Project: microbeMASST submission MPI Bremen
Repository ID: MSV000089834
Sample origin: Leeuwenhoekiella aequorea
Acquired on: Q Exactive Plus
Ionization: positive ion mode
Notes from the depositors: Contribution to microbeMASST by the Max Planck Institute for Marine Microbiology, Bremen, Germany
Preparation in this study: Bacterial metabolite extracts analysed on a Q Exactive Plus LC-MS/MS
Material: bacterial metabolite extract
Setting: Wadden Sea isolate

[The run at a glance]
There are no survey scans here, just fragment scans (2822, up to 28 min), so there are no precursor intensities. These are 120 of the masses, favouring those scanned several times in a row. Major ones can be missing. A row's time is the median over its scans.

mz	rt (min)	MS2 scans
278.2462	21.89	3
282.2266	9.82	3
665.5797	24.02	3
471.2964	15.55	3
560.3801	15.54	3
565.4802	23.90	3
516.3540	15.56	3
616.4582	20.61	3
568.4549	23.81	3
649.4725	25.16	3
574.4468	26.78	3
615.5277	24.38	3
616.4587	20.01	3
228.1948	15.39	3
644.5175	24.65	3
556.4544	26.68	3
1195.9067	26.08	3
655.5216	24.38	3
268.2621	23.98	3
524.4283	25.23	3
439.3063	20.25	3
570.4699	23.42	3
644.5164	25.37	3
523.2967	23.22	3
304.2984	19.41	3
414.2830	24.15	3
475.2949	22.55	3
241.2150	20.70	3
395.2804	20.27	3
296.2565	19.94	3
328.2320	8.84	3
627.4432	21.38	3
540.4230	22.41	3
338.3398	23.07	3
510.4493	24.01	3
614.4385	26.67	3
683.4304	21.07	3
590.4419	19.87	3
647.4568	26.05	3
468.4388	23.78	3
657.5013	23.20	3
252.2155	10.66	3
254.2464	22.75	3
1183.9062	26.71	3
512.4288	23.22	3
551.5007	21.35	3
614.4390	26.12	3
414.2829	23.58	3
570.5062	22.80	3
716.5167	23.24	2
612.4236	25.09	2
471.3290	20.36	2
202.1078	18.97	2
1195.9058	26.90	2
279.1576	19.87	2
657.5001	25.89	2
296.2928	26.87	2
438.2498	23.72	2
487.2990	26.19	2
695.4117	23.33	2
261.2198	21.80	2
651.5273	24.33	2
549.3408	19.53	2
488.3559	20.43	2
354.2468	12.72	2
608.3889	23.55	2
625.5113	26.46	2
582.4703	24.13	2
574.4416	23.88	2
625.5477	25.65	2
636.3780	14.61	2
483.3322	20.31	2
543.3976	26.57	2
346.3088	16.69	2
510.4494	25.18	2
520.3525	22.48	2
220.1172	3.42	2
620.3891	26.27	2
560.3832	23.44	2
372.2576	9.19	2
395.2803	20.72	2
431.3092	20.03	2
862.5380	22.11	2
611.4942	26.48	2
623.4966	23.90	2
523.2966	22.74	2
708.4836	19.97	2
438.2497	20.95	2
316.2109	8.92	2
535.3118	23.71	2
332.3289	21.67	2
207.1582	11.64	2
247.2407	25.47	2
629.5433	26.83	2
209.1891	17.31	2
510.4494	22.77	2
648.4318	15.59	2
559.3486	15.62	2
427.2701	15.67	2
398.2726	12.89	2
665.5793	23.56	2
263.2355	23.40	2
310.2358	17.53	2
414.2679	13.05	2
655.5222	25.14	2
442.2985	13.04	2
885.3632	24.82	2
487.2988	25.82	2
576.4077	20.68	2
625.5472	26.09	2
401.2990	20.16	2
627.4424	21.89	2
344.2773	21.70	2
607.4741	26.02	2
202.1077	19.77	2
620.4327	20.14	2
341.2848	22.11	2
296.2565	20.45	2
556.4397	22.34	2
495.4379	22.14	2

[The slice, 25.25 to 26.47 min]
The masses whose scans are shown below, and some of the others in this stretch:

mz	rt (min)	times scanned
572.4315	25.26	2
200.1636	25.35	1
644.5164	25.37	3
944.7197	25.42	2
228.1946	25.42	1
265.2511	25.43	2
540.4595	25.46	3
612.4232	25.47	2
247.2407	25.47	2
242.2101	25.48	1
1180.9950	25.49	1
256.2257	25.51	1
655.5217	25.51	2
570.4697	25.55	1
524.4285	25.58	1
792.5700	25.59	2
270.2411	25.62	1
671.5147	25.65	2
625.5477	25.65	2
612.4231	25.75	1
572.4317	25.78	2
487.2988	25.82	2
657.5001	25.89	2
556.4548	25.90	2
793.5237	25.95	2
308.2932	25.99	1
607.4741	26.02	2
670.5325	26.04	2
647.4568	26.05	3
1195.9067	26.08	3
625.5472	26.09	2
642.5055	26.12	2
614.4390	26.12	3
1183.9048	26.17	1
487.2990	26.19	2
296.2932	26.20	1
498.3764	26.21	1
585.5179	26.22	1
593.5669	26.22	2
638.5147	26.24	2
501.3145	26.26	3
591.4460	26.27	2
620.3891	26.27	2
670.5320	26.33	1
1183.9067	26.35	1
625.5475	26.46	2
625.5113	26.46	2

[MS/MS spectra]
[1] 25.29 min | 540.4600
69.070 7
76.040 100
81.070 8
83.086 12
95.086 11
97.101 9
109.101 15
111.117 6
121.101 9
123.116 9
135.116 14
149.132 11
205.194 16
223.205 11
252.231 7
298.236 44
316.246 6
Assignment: Composition C32H62NO5+; not identified further. Likely class: Carboxylic acids and derivatives.
Peak formulas, by exact mass: 69.070 C5H9+; 76.040 C2H6NO2+; 81.070 C6H9+; 83.086 C6H11+; 95.086 C7H11+; 97.101 C7H13+; 109.101 C8H13+; 111.117 C8H15+; 121.101 C9H13+; 123.116 C9H15+; 135.116 C10H15+; 149.132 C11H17+; 205.194 C15H25+; 223.205 C15H27O+; 252.231 C16H30NO+; 298.236 C17H32NO3+

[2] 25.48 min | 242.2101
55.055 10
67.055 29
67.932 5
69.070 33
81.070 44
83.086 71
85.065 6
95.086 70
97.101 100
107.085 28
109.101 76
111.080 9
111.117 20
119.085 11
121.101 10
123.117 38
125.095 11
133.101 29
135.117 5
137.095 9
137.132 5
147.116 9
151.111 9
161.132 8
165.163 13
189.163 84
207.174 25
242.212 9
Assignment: Composition C14H28NO2+; not identified further.
Peak formulas, by exact mass: 55.055 C4H7+; 67.055 C5H7+; 69.070 C5H9+; 81.070 C6H9+; 83.086 C6H11+; 85.065 C5H9O+; 95.086 C7H11+; 97.101 C7H13+; 107.085 C8H11+; 109.101 C8H13+; 111.080 C7H11O+; 111.117 C8H15+; 119.085 C9H11+; 121.101 C9H13+; 123.117 C9H15+; 125.095 C8H13O+; 133.101 C10H13+; 137.132 C10H17+; 147.116 C11H15+; 161.132 C12H17+; 165.163 C12H21+; 189.163 C14H21+; 207.174 C14H23O+; 242.212 C14H28NO2+ (precursor)

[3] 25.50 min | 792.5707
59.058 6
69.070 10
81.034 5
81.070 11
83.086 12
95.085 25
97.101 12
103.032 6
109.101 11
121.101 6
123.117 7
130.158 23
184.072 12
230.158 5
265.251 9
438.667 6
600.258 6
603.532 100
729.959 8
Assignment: Composition C42H83NO10P+; not identified further. Likely class: Glycerophospholipids.
Peak formulas, by exact mass: 69.070 C5H9+; 81.034 C5H5O+; 81.070 C6H9+; 83.086 C6H11+; 95.085 C7H11+; 97.101 C7H13+; 109.101 C8H13+; 121.101 C9H13+; 123.117 C9H15+; 184.072 C5H15NO4P+; 603.532 C39H71O4+

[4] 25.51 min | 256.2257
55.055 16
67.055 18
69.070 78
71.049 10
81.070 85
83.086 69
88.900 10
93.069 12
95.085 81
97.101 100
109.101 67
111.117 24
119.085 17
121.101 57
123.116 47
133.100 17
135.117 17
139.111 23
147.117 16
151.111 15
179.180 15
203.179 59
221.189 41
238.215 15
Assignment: Composition C15H30NO2+; not identified further.
Peak formulas, by exact mass: 55.055 C4H7+; 67.055 C5H7+; 69.070 C5H9+; 71.049 C4H7O+; 81.070 C6H9+; 83.086 C6H11+; 93.069 C7H9+; 95.085 C7H11+; 97.101 C7H13+; 109.101 C8H13+; 111.117 C8H15+; 119.085 C9H11+; 121.101 C9H13+; 123.116 C9H15+; 133.100 C10H13+; 135.117 C10H15+; 139.111 C9H15O+; 179.180 C13H23+; 203.179 C15H23+; 221.189 C15H25O+; 238.215 C15H28NO+

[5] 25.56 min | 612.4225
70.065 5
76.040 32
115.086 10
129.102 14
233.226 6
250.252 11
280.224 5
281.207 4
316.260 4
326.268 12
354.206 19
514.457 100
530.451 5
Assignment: Tentative composition C32H63NNaO6S+. Another ion of the same compound would help confirm this.
Peak formulas, by exact mass: 70.065 C4H8N+; 76.040 C2H6NO2+; 233.226 C17H29+; 250.252 C17H32N+; 280.224 C15H31NNaO2+; 316.260 C19H35NNaO+; 326.268 C19H36NO3+; 354.206 C17H33NNaO3S+; 514.457 C32H61NNaO2+

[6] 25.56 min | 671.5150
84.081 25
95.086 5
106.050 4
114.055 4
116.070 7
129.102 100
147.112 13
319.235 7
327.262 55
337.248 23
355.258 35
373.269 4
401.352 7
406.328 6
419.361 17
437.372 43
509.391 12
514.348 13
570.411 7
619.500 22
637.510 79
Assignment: By mass alone: 147.112 C6H15N2O2+, 129.102 C6H13N2O+, 116.070 C5H10NO2+, 84.081 C5H10N+.

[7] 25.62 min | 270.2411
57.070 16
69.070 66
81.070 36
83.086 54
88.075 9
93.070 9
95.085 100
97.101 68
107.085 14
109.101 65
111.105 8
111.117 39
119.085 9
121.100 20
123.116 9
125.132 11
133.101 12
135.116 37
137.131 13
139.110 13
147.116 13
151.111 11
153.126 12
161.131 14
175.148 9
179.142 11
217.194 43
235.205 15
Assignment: Composition C16H32NO2+; not identified further.
Peak formulas, by exact mass: 57.070 C4H9+; 69.070 C5H9+; 81.070 C6H9+; 83.086 C6H11+; 88.075 C4H10NO+; 93.070 C7H9+; 95.085 C7H11+; 97.101 C7H13+; 107.085 C8H11+; 109.101 C8H13+; 111.117 C8H15+; 119.085 C9H11+; 121.100 C9H13+; 123.116 C9H15+; 125.132 C9H17+; 133.101 C10H13+; 135.116 C10H15+; 137.131 C10H17+; 147.116 C11H15+; 153.126 C10H17O+; 175.148 C13H19+; 217.194 C16H25+; 235.205 C16H27O+

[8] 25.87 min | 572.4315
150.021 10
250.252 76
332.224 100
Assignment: Composition C32H62NO5S+; not identified further. Likely class: Fatty Acyls.
Peak formulas, by exact mass: 150.021 C4H8NO3S+; 250.252 C17H32N+; 332.224 C17H34NO3S+
Ranked candidates: CCCCCC=CCCCCCCCC(=O)NC(CS(=O)(=O)O)C(O)C=CCCCCCCCCCCCC as [M+H]+ (0.28); CC(C)CCCCCCCCCC=CC(O)C(CS(=O)(=O)O)NC(=O)C(O)CCCCCCCCCCC(C)C as [M+H-H2O]+ (0.09); other (0.63)

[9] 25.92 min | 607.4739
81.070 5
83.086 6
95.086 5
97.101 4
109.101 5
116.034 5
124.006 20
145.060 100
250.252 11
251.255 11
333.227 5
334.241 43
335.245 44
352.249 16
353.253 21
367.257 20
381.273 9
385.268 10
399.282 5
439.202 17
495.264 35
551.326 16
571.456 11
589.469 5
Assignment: Precursor loses 2 H2O to 571.456. By mass alone: 145.060 C5H9N2O3+, 109.101 C8H13+, 95.086 C7H11+, 83.086 C6H11+.

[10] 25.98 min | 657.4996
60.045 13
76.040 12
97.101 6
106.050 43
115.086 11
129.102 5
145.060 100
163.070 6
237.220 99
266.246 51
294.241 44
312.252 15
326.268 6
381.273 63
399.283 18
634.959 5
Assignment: Ion C36H69N2O8+, likely [M+H]+ of C36H68N2O8; structure open.
Peak formulas, by exact mass: 60.045 C2H6NO+; 76.040 C2H6NO2+; 97.101 C7H13+; 106.050 C3H8NO3+; 115.086 C5H11N2O+; 129.102 C6H13N2O+; 145.060 C5H9N2O3+; 237.220 C16H29O+; 266.246 C17H32NO+; 294.241 C18H32NO2+; 312.252 C18H34NO3+; 326.268 C19H36NO3+; 381.273 C21H37N2O4+; 399.283 C21H39N2O5+
Ranked candidates for C36H68N2O8 [M+H]+: CC(C)CCCCCCCCCCC(CC(=O)NCC(=O)NC(CO)C(=O)O)OC(=O)CC(O)CCCCCCCCCC(C)C (in silico) (0.19); other (0.81)

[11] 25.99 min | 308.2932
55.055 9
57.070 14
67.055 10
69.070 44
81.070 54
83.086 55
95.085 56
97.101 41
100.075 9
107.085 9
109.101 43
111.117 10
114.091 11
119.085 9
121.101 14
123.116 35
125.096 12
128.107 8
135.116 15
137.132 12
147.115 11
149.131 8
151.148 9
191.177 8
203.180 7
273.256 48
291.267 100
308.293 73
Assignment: Ion C20H38NO+, likely [M+H]+ of C20H37NO; structure open.
Peak formulas, by exact mass: 55.055 C4H7+; 57.070 C4H9+; 67.055 C5H7+; 69.070 C5H9+; 81.070 C6H9+; 83.086 C6H11+; 95.085 C7H11+; 97.101 C7H13+; 100.075 C5H10NO+; 107.085 C8H11+; 109.101 C8H13+; 111.117 C8H15+; 114.091 C6H12NO+; 119.085 C9H11+; 121.101 C9H13+; 123.116 C9H15+; 125.096 C8H13O+; 128.107 C7H14NO+; 135.116 C10H15+; 137.132 C10H17+; 149.131 C11H17+; 151.148 C11H19+; 291.267 C20H35O+; 308.293 C20H38NO+ (precursor)

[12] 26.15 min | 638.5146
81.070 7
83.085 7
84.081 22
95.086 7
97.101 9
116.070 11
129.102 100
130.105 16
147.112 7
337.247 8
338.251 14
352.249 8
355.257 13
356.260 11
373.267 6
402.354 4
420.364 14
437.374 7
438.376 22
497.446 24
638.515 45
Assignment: Tentative composition C37H69N2O6+. What was isolated is the M+1 isotope of that ion.

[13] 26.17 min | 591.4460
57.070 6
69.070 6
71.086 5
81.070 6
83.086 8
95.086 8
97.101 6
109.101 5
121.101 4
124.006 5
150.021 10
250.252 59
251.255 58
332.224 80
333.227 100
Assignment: Tentatively CC(C)CCCCCCCCCC=CC(O)C(CS(=O)(=O)O)NC(=O)C(O)CCCCCCCCCCC(C)C or a related isomer (C32H63NO6S, [M+H]+). What was isolated is the M+1 isotope of that ion.

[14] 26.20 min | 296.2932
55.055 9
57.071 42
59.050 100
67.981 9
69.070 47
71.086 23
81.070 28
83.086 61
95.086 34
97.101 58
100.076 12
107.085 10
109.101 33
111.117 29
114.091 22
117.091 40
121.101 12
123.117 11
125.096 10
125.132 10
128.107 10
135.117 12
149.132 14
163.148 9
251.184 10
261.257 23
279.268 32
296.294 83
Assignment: Composition C19H38NO+; not identified further.
Peak formulas, by exact mass: 55.055 C4H7+; 57.071 C4H9+; 59.050 C3H7O+; 69.070 C5H9+; 71.086 C5H11+; 81.070 C6H9+; 83.086 C6H11+; 95.086 C7H11+; 97.101 C7H13+; 100.076 C5H10NO+; 107.085 C8H11+; 109.101 C8H13+; 111.117 C8H15+; 114.091 C6H12NO+; 121.101 C9H13+; 123.117 C9H15+; 125.096 C8H13O+; 125.132 C9H17+; 128.107 C7H14NO+; 135.117 C10H15+; 149.132 C11H17+; 261.257 C19H33+; 279.268 C19H35O+; 296.294 C19H38NO+ (precursor)

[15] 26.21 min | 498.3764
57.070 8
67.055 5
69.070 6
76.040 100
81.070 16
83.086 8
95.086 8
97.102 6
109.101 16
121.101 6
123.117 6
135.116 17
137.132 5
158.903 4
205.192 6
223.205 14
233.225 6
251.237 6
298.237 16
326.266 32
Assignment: Ion C28H52NO6+, likely [M+H]+ of C28H51NO6; structure open.
Peak formulas, by exact mass: 57.070 C4H9+; 67.055 C5H7+; 69.070 C5H9+; 76.040 C2H6NO2+; 81.070 C6H9+; 83.086 C6H11+; 95.086 C7H11+; 97.102 C7H13+; 109.101 C8H13+; 121.101 C9H13+; 123.117 C9H15+; 135.116 C10H15+; 137.132 C10H17+; 223.205 C15H27O+; 233.225 C17H29+; 251.237 C17H31O+; 298.237 C17H32NO3+

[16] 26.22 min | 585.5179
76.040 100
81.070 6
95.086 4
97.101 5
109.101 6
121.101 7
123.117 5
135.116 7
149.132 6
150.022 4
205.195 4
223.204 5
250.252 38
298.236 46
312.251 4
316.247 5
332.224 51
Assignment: Tentative composition C34H69N2O5+. Another ion of the same compound would help confirm this.
Peak formulas, by exact mass: 76.040 C2H6NO2+; 81.070 C6H9+; 95.086 C7H11+; 97.101 C7H13+; 109.101 C8H13+; 121.101 C9H13+; 123.117 C9H15+; 135.116 C10H15+; 149.132 C11H17+; 205.195 C15H25+; 223.204 C15H27O+; 250.252 C17H32N+; 316.247 C17H34NO4+

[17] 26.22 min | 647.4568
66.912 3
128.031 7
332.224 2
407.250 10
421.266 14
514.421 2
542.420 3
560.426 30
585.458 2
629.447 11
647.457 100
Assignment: Ion C35H64N2NaO7+, likely [M+Na]+ of C35H64N2O7; structure open.
Peak formulas, by exact mass: 128.031 C3H7NNaO3+; 407.250 C20H36N2NaO5+; 421.266 C21H38N2NaO5+; 514.421 C31H57NNaO3+; 542.420 C34H56NO4+; 560.426 C32H59NNaO5+; 585.458 C34H62N2NaO4+; 629.447 C35H62N2NaO6+; 647.457 C35H64N2NaO7+ (precursor)
Ranked candidates for C35H64N2O7 [M+Na]+: CCCCC=CCCCCCCCC(=O)OC(CCCCCCCC)CCCCCCC(=O)NCC(=O)NC(CO)C(=O)O (0.18); CC(C)CCCCCCCC=CCCC(=O)OC(CCCCCCCCCC(C)C)CC(=O)NCC(=O)NC(CO)C(=O)O (in silico) (0.09); CCCCCC=CCCCCCCCC(=O)OC(CCCCCCC)CCCCCCC(=O)NCC(=O)NC(CO)C(=O)O (0.05); other (0.68)

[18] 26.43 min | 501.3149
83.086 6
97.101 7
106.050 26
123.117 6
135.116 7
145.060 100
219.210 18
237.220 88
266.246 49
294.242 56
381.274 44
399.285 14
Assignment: Ion C25H45N2O8+, likely [M+H]+ of C25H44N2O8; structure open.
Peak formulas, by exact mass: 83.086 C6H11+; 97.101 C7H13+; 106.050 C3H8NO3+; 123.117 C9H15+; 135.116 C10H15+; 145.060 C5H9N2O3+; 219.210 C16H27+; 237.220 C16H29O+; 294.242 C18H32NO2+; 381.274 C21H37N2O4+; 399.285 C21H39N2O5+

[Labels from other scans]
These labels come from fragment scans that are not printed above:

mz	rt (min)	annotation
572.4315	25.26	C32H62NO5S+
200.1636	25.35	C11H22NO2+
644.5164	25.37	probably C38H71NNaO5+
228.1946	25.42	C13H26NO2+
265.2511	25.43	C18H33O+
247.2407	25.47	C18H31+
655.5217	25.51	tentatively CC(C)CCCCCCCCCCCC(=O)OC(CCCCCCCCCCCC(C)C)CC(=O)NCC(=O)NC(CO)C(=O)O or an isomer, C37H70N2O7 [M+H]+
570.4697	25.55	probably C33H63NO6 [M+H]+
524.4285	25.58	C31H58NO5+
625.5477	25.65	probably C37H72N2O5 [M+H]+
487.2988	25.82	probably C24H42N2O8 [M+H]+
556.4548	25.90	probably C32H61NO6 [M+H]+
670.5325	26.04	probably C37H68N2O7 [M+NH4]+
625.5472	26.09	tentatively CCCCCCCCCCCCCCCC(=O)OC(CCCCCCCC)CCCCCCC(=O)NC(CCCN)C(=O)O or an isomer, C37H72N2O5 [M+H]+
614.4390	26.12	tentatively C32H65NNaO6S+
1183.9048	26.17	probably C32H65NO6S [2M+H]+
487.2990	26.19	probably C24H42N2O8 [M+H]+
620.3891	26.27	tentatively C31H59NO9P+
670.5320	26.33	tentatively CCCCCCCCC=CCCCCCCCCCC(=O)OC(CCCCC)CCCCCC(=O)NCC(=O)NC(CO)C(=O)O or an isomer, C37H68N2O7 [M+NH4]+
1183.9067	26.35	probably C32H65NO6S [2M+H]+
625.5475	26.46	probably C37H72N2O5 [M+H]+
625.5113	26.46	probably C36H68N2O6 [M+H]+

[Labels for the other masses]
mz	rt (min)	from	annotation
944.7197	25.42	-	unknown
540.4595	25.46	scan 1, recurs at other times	C32H62NO5+ (perhaps background, or a peak's tail)
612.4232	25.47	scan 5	tentatively C32H63NNaO6S+
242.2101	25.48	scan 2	C14H28NO2+
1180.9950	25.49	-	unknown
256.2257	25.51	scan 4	C15H30NO2+
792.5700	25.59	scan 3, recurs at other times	C42H83NO10P+ (perhaps background, or a peak's tail)
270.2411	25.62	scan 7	C16H32NO2+
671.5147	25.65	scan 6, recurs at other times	unknown (perhaps background, or a peak's tail)
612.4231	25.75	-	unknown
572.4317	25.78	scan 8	C32H62NO5S+
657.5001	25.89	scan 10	probably C36H68N2O8 [M+H]+
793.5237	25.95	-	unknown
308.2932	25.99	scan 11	probably C20H37NO [M+H]+
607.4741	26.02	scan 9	unknown
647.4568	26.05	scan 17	probably C35H64N2O7 [M+Na]+
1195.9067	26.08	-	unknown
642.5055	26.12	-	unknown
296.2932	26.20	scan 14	C19H38NO+
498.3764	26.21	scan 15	probably C28H51NO6 [M+H]+
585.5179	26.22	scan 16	tentatively C34H69N2O5+
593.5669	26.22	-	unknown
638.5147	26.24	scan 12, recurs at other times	perhaps an isotope peak of C37H69N2O6+ (perhaps background, or a peak's tail)
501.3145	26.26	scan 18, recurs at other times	probably C25H44N2O8 [M+H]+ (perhaps background, or a peak's tail)
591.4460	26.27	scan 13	perhaps an isotope peak of C32H64NO6S+